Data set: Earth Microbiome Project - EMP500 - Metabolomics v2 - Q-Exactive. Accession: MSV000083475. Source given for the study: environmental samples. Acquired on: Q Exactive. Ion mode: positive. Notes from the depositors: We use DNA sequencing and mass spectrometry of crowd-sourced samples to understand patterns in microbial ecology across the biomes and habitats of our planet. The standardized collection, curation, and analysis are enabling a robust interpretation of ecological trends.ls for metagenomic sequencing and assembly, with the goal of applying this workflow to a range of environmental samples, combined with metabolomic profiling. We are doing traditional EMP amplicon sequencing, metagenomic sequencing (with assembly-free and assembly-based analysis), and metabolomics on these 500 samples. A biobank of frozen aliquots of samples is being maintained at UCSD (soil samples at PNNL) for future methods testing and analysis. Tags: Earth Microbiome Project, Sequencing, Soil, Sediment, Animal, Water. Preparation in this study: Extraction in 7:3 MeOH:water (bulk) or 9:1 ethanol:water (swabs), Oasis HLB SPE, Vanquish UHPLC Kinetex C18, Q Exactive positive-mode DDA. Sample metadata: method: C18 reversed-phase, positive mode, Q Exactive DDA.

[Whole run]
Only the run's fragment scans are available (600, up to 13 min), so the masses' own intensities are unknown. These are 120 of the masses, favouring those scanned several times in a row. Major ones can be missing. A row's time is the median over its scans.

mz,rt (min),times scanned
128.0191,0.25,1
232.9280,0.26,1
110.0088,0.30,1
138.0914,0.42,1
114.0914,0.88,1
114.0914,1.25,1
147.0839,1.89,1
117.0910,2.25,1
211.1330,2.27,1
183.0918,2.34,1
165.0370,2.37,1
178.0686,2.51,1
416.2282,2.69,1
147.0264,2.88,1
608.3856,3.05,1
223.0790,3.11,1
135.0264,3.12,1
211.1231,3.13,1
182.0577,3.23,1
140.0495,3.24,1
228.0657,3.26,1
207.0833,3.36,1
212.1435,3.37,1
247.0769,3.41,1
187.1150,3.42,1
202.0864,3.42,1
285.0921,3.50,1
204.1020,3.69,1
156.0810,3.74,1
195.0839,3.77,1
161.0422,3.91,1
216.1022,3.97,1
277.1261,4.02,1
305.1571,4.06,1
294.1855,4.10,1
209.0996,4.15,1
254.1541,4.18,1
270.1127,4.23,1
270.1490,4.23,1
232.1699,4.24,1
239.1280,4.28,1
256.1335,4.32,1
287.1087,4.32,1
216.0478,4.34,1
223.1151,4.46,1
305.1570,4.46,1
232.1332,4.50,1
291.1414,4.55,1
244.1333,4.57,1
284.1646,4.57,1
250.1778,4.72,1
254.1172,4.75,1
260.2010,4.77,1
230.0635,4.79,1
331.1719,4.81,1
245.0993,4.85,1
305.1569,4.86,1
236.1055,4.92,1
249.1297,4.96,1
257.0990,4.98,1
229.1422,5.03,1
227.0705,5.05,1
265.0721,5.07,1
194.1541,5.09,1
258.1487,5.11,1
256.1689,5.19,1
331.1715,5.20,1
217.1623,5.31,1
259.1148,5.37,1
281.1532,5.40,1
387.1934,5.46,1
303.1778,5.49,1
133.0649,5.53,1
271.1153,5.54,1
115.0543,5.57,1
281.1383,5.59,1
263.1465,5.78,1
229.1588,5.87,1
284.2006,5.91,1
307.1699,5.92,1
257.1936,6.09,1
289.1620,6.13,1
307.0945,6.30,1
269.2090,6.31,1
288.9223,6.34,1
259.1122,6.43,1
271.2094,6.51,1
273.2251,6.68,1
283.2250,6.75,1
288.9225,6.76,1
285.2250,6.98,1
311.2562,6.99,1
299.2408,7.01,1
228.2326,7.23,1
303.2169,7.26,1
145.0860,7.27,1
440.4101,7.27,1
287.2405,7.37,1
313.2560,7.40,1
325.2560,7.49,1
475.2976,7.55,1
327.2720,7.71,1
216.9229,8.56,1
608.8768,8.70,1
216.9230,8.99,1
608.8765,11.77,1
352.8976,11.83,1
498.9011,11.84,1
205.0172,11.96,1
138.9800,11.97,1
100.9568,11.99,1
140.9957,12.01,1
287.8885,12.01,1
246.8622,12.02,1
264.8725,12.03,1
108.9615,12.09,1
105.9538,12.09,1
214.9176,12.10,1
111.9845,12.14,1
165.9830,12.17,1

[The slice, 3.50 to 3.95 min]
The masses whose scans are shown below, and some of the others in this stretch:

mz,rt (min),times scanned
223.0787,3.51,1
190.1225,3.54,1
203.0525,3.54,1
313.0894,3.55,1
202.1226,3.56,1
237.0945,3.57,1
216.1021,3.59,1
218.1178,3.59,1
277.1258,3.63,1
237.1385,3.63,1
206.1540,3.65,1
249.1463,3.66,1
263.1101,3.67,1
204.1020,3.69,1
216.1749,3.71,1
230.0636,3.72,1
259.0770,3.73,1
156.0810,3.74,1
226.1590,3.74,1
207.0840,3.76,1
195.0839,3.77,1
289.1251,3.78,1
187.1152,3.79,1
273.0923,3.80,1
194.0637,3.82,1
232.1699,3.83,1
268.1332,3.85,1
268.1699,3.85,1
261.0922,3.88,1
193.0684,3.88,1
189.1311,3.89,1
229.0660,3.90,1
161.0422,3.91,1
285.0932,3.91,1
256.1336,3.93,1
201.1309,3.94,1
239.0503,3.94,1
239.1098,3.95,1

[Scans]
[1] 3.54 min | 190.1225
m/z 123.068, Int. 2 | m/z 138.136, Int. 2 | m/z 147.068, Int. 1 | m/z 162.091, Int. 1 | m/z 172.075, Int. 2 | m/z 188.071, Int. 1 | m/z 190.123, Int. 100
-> Composition C12H16NO+; not identified further. This scan alone may not settle the call.

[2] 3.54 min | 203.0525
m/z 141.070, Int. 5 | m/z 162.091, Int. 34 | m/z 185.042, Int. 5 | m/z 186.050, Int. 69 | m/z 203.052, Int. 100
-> [M+H]+ of C12H10OS; best candidate, uncertain: Diphenylsulfoxide, [O-][S+](c1ccccc1)c1ccccc1. Confidence 0.68.
Ranked candidates for C12H10OS [M+H]+:
Diphenylsulfoxide, [O-][S+](c1ccccc1)c1ccccc1, p=68%
not listed, p=32%
Peaks:
203.052 C12H11OS+ precursor
186.050 C12H10S+•
185.042 C12H9S+ (H2O lost)
141.070 C11H9+ (CH2OS lost)

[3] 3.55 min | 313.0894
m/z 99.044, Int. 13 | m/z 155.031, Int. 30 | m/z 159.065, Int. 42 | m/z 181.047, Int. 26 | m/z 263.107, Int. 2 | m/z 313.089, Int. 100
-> Likely formula C12H18O8 ([M+Na]+, ion C12H18NaO8+). Confidence 0.99.
Ranked candidates for C12H18O8 [M+Na]+:
COC(=O)CCC(=O)OCCOC(=O)CCC(=O)OC, p=17%
2-(2-acetyloxypropanoyloxy)ethyl 2-acetyloxypropanoate, CC(=O)OC(C)C(=O)OCCOC(=O)C(C)OC(C)=O, p=11%
2,3-diacetyloxypropyl 2-acetyloxypropanoate, CC(=O)OCC(COC(=O)C(C)OC(C)=O)OC(C)=O, p=10%
2-(3-acetyloxypropanoyloxy)ethyl 3-acetyloxypropanoate, CC(=O)OCCC(=O)OCCOC(=O)CCOC(C)=O, p=9%
not listed, p=53%
Peaks:
313.089 C12H18NaO8+ precursor
181.047 C7H10NaO4+
159.065 C7H11O4+
155.031 C5H8NaO4+
99.044 C5H7O2+

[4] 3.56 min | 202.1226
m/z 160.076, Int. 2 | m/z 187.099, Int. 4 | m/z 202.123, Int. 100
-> Ion formula probably C13H16NO+. Another ion of the same compound would help confirm this. Confidence 0.73.
Peaks:
202.123 C13H16NO+ precursor
187.099 C12H13NO+•
160.076 C10H10NO+ (C3H6 lost)

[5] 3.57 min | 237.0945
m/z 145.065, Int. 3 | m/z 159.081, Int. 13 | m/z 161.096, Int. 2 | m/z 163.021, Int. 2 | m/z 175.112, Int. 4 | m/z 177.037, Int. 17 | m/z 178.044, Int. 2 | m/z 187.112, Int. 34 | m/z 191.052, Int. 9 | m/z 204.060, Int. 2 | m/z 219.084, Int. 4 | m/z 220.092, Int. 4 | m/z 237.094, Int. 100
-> Ion formula probably C13H17O2S+. Confidence 0.62.
Peaks:
237.094 C13H17O2S+ precursor
220.092 C13H16OS+•
219.084 C13H15OS+ (H2O lost)
191.052 C11H11OS+ (C2H6O lost)
187.112 C13H15O+ (H2OS lost)
177.037 C10H9OS+ (C3H8O lost)
175.112 C12H15O+ (CH2OS lost)
163.021 C9H7OS+ (C4H10O lost)
161.096 C11H13O+ (C2H4OS lost)
159.081 C11H11O+ (C2H6OS lost)
145.065 C10H9O+ (C3H8OS lost)

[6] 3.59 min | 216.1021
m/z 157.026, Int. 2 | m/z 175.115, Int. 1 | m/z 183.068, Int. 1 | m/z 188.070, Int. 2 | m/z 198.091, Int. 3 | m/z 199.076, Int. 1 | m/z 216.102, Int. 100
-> Likely formula C13H13NO2 ([M+H]+, ion C13H14NO2+). Confidence 0.75.
Peaks:
216.102 C13H14NO2+ precursor
199.076 C13H11O2+ (NH3 lost)
198.091 C13H12NO+ (H2O lost)
188.070 C11H10NO2+ (C2H4 lost)
183.068 C12H9NO+•

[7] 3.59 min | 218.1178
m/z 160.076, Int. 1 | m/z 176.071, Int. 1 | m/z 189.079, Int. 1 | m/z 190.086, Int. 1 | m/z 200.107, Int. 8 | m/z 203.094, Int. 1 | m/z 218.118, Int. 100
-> Likely formula C13H15NO2 ([M+H]+, ion C13H16NO2+). Confidence 0.81.
Peaks:
218.118 C13H16NO2+ precursor
203.094 C12H13NO2+•
200.107 C13H14NO+ (H2O lost)
190.086 C11H12NO2+ (C2H4 lost)
189.079 C11H11NO2+•
176.071 C10H10NO2+ (C3H6 lost)
160.076 C10H10NO+ (C3H6O lost)

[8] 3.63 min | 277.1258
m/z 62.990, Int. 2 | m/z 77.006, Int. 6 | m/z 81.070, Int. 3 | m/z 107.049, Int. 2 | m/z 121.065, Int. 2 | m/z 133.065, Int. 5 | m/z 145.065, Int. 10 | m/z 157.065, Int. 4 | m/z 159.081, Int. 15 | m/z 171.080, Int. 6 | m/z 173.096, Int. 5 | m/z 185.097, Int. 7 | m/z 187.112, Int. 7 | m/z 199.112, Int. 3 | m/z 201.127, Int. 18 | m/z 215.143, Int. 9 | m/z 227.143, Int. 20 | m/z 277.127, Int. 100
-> Ion formula probably C16H21O2S+. Confidence 0.52.
Peaks:
277.127 C16H21O2S+ precursor
227.143 C16H19O+ (H2OS lost)
215.143 C15H19O+ (CH2OS lost)
201.127 C14H17O+ (C2H4OS lost)
199.112 C14H15O+ (C2H6OS lost)
187.112 C13H15O+ (C3H6OS lost)
185.097 C13H13O+ (C3H8OS lost)
173.096 C12H13O+
171.080 C12H11O+
159.081 C11H11O+
157.065 C11H9O+
145.065 C10H9O+
133.065 C9H9O+
121.065 C8H9O+
107.049 C7H7O+
81.070 C6H9+
77.006 C2H5OS+
62.990 CH3OS+

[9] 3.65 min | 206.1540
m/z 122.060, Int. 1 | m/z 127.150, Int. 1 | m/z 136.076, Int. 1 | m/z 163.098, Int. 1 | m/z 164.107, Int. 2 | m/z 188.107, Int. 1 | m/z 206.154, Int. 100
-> Likely formula C13H19NO ([M+H]+, ion C13H20NO+). Confidence 0.90.
Peaks:
206.154 C13H20NO+ precursor
164.107 C10H14NO+ (C3H6 lost)
136.076 C8H10NO+ (C5H10 lost)
122.060 C7H8NO+ (C6H12 lost)

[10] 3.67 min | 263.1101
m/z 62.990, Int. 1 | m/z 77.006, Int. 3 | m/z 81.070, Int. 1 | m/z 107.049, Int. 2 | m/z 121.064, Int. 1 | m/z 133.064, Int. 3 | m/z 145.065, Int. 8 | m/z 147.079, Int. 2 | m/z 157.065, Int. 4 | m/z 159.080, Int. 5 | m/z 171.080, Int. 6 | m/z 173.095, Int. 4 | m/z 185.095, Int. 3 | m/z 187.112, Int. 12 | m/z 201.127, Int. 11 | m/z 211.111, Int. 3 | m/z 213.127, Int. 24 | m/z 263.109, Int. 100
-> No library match. Candidate ion formulas, none certain: C15H19O2S+ 0.62. Under C15H19O2S+: assigned ions: 213.127 C15H17O+, 201.127 C14H17O+, 187.112 C13H15O+, 171.080 C12H11O+, 159.080 C11H11O+, 157.065 C11H9O+, 145.065 C10H9O+, 133.064 C9H9O+, 121.064 C8H9O+, 107.049 C7H7O+, 81.070 C6H9+, 77.006 C2H5OS+, 62.990 CH3OS+.

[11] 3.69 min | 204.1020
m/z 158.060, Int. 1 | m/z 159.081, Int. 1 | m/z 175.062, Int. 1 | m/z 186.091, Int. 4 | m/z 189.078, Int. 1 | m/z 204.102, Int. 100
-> Likely formula C12H13NO2 ([M+H]+, ion C12H14NO2+). Confidence 0.90.
Peaks:
204.102 C12H14NO2+ precursor
189.078 C11H11NO2+•
186.091 C12H12NO+ (H2O lost)
175.062 C10H9NO2+•
159.081 C11H11O+ (CH3NO lost)
158.060 C10H8NO+ (C2H6O lost)

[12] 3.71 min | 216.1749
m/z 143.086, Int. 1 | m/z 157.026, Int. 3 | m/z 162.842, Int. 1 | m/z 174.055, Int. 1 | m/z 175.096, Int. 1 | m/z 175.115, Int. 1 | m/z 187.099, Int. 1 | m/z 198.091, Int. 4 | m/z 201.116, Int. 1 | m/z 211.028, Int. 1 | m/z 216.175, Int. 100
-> Ion formula probably C15H22N+. Another ion of the same compound would help confirm this.

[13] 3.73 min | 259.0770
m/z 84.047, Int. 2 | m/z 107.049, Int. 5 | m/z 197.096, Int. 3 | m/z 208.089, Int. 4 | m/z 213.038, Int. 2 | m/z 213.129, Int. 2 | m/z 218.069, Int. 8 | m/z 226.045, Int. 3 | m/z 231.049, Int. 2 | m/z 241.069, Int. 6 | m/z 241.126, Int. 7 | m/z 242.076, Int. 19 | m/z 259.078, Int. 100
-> Ion formula probably C13H16NaO2S+. Another ion of the same compound would help confirm this.

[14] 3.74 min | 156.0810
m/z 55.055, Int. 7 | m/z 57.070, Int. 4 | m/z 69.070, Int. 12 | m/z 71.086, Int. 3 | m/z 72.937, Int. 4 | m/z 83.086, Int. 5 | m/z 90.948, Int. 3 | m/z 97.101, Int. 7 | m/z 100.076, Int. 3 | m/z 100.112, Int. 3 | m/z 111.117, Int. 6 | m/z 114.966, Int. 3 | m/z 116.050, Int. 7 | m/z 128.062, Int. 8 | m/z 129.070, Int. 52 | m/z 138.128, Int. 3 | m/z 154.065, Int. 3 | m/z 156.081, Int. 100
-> Ion formula probably C11H10N+. Confidence 0.76.
Ranked candidates for C11H9N [M+H]+:
cyclodecapentaenecarbonitrile, N#Cc1ccccccccc1, p=11%
not listed, p=89%
Peaks:
156.081 C11H10N+ precursor
129.070 C10H9+ (HCN lost)
128.062 C10H8+•
116.050 C8H6N+ (C3H4 lost)

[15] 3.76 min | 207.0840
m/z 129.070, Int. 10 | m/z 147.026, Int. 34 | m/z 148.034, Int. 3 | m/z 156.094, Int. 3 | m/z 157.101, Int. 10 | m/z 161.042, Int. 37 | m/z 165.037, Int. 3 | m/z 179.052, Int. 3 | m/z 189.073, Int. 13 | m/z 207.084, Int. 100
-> Composition C12H15OS+; not identified further. Confidence 0.98.
Peaks:
207.084 C12H15OS+ precursor
189.073 C12H13S+ (H2O lost)
179.052 C10H11OS+ (C2H4 lost)
165.037 C9H9OS+ (C3H6 lost)
161.042 C10H9S+ (C2H6O lost)
157.101 C12H13+ (H2OS lost)
147.026 C9H7S+ (C3H8O lost)
129.070 C10H9+ (C2H6OS lost)

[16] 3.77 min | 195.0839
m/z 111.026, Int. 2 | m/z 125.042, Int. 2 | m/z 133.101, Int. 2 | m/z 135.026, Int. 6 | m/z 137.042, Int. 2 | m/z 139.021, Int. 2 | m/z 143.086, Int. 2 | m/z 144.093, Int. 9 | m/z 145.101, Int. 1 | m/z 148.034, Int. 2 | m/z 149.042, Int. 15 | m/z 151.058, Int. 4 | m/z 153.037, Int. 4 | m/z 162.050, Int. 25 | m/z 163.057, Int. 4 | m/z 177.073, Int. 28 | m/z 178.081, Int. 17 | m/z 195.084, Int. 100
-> Composition C11H15OS+; not identified further. Confidence 1.00.
Peaks:
195.084 C11H15OS+ precursor
178.081 C11H14S+•
177.073 C11H13S+ (H2O lost)
163.057 C10H11S+ (CH4O lost)
162.050 C10H10S+•
153.037 C8H9OS+ (C3H6 lost)
151.058 C9H11S+ (C2H4O lost)
149.042 C9H9S+ (C2H6O lost)
145.101 C11H13+ (H2OS lost)
144.093 C11H12+•
143.086 C11H11+
139.021 C7H7OS+ (C4H8 lost)
137.042 C8H9S+ (C3H6O lost)
135.026 C8H7S+ (C3H8O lost)
133.101 C10H13+ (CH2OS lost)
125.042 C7H9S+ (C4H6O lost)
111.026 C6H7S+ (C5H8O lost)

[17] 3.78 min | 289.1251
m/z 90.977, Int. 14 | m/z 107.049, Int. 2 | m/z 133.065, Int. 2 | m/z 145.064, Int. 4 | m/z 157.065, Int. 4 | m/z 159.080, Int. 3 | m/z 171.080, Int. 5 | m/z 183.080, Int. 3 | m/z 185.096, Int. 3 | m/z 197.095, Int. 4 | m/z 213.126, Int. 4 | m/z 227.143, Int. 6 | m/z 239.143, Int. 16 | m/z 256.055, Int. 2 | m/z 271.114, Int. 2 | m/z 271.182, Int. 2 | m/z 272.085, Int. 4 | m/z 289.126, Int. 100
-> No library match. No confident formula. Losses from the precursor: H2O to 271.114. Low-mass fragments fit 157.065 C11H9O+, 133.065 C9H9O+, 107.049 C7H7O+.

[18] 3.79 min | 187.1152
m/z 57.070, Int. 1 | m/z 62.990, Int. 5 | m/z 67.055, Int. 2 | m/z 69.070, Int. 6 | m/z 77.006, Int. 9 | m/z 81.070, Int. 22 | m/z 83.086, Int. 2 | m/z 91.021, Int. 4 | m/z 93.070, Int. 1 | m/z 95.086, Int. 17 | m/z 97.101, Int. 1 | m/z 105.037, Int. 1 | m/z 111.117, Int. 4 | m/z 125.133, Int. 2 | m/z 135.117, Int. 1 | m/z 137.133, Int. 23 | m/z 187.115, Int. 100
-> Composition C10H19OS+; not identified further. Confidence 0.99.
Peaks:
187.115 C10H19OS+ precursor
137.133 C10H17+ (H2OS lost)
135.117 C10H15+
125.133 C9H17+ (CH2OS lost)
111.117 C8H15+ (C2H4OS lost)
105.037 C4H9OS+ (C6H10 lost)
97.101 C7H13+ (C3H6OS lost)
95.086 C7H11+ (C3H8OS lost)
93.070 C7H9+
91.021 C3H7OS+ (C7H12 lost)
83.086 C6H11+
81.070 C6H9+
77.006 C2H5OS+
69.070 C5H9+
67.055 C5H7+
62.990 CH3OS+
57.070 C4H9+

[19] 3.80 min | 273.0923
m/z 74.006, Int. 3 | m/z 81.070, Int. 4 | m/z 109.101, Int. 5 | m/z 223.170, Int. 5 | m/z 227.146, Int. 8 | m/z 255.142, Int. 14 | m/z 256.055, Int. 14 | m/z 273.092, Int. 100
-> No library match. No confident formula. Low-mass fragments fit 109.101 C8H13+, 81.070 C6H9+.

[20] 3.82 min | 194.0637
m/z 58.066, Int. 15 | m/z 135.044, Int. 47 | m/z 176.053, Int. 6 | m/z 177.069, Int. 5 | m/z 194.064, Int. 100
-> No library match. No confident formula. Losses from the precursor: H2O to 176.053.

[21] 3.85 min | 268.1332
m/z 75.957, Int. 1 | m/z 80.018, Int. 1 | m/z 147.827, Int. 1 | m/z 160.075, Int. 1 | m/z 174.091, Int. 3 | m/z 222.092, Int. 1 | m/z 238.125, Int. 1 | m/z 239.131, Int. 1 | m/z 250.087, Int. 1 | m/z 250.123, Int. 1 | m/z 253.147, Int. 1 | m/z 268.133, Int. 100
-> Ion formula probably C17H18NO2+. Confidence 0.86.
Ranked candidates for C17H17NO2 [M+H]+:
CN(C)c1ccc(C=CC(=O)c2ccc(O)cc2)cc1, p=12%
CCn1c(-c2ccc(O)cc2)c(C)c2cc(O)ccc21, p=5%
CN(O)C1=Cc2cccc(Oc3ccccc3)c2CC1, p=3%
not listed, p=80%
Peaks:
268.133 C17H18NO2+ precursor
250.123 C17H16NO+ (H2O lost)
239.131 C16H17NO+•
222.092 C15H12NO+ (C2H6O lost)
174.091 C11H12NO+ (C6H6O lost)
160.075 C10H10NO+

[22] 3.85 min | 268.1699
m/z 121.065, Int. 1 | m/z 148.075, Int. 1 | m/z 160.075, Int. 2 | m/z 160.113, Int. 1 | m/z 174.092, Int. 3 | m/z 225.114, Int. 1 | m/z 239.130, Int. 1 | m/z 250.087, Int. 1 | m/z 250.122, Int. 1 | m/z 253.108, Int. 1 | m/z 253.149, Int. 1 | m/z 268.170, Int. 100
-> Composition C18H22NO+; not identified further. Confidence 0.95.
Ranked candidates for C18H21NO [M+H]+:
MBBA, CCCCc1ccc(N=Cc2ccc(OC)cc2)cc1, p=12%
not listed, p=88%
Peaks:
268.170 C18H22NO+ precursor
239.130 C16H17NO+•
225.114 C15H15NO+•
174.092 C11H12NO+ (C7H10 lost)
160.113 C11H14N+
160.075 C10H10NO+
148.075 C9H10NO+
121.065 C8H9O+

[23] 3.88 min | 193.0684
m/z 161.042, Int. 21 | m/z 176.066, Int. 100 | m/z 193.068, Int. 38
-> Composition C11H13OS+; not identified further. Confidence 0.96.
Peaks:
193.068 C11H13OS+ precursor
176.066 C11H12S+•
161.042 C10H9S+ (CH4O lost)

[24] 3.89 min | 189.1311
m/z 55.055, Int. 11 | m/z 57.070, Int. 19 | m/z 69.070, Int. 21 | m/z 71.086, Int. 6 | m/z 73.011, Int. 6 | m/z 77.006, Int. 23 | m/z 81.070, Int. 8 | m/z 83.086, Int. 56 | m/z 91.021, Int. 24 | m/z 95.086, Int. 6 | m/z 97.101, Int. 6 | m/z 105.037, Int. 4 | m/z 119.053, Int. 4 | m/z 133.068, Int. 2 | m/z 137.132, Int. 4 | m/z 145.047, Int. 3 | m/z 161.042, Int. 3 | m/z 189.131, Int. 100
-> Likely formula C10H20OS ([M+H]+, ion C10H21OS+). Confidence 0.89.
Peaks:
189.131 C10H21OS+ precursor
137.132 C10H17+
133.068 C6H13OS+ (C4H8 lost)
119.053 C5H11OS+ (C5H10 lost)
105.037 C4H9OS+ (C6H12 lost)
97.101 C7H13+ (C3H8OS lost)
95.086 C7H11+
91.021 C3H7OS+ (C7H14 lost)
83.086 C6H11+
81.070 C6H9+
77.006 C2H5OS+
73.011 C3H5S+
71.086 C5H11+
69.070 C5H9+
57.070 C4H9+
55.055 C4H7+

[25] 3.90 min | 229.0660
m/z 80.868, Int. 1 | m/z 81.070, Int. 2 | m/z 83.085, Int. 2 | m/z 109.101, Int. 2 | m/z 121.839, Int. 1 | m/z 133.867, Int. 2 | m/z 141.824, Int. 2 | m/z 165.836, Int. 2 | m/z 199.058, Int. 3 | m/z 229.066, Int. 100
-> Composition C12H14NaOS+; not identified further. Another ion of the same compound would help confirm this.

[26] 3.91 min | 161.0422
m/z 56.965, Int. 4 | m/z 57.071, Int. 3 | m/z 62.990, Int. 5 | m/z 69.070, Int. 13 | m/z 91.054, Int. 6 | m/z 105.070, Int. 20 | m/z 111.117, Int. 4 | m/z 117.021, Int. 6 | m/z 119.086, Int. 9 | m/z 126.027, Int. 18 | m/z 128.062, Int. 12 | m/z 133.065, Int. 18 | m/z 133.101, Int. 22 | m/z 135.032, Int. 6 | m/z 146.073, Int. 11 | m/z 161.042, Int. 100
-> Ion formula probably C10H9S+. May be an in-source fragment.

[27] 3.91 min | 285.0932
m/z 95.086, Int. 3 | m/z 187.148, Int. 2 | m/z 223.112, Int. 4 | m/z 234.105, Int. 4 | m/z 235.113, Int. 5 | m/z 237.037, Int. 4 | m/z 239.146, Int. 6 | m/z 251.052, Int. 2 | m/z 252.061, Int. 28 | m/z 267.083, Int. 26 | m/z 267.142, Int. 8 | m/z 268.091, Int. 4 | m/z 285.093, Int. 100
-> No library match. No confident formula. Losses from the precursor: H2O to 267.083. Low-mass fragments fit 95.086 C7H11+.

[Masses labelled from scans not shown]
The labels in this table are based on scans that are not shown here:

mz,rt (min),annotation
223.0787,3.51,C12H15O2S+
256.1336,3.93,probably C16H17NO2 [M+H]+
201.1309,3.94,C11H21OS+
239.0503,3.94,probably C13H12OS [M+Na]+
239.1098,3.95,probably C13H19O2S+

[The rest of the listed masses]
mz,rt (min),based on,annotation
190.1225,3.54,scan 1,probably C12H16NO+
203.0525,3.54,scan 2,"tentatively Diphenylsulfoxide, C12H10OS [M+H]+, usually a lab contaminant"
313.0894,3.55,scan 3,probably C12H18O8 [M+Na]+
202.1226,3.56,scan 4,tentatively C13H16NO+
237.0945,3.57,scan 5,tentatively C13H17O2S+
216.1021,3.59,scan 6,probably C13H13NO2 [M+H]+
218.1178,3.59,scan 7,probably C13H15NO2 [M+H]+
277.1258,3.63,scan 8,tentatively C16H21O2S+
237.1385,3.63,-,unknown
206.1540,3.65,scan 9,probably C13H19NO [M+H]+
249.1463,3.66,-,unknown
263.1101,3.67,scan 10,unknown
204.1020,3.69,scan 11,probably C12H13NO2 [M+H]+
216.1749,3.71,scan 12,tentatively C15H22N+
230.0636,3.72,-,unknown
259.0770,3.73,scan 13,tentatively C13H16NaO2S+
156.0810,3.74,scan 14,tentatively C11H10N+
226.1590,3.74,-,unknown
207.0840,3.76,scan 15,C12H15OS+
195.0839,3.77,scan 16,C11H15OS+
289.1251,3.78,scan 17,unknown
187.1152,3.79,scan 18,C10H19OS+
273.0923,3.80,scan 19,unknown
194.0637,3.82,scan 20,unknown
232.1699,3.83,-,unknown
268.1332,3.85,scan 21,tentatively C17H18NO2+
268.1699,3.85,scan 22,C18H22NO+
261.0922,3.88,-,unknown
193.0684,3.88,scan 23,C11H13OS+
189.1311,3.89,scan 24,probably C10H20OS [M+H]+
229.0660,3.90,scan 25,probably C12H14NaOS+
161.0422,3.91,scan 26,tentatively C10H9S+
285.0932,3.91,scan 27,unknown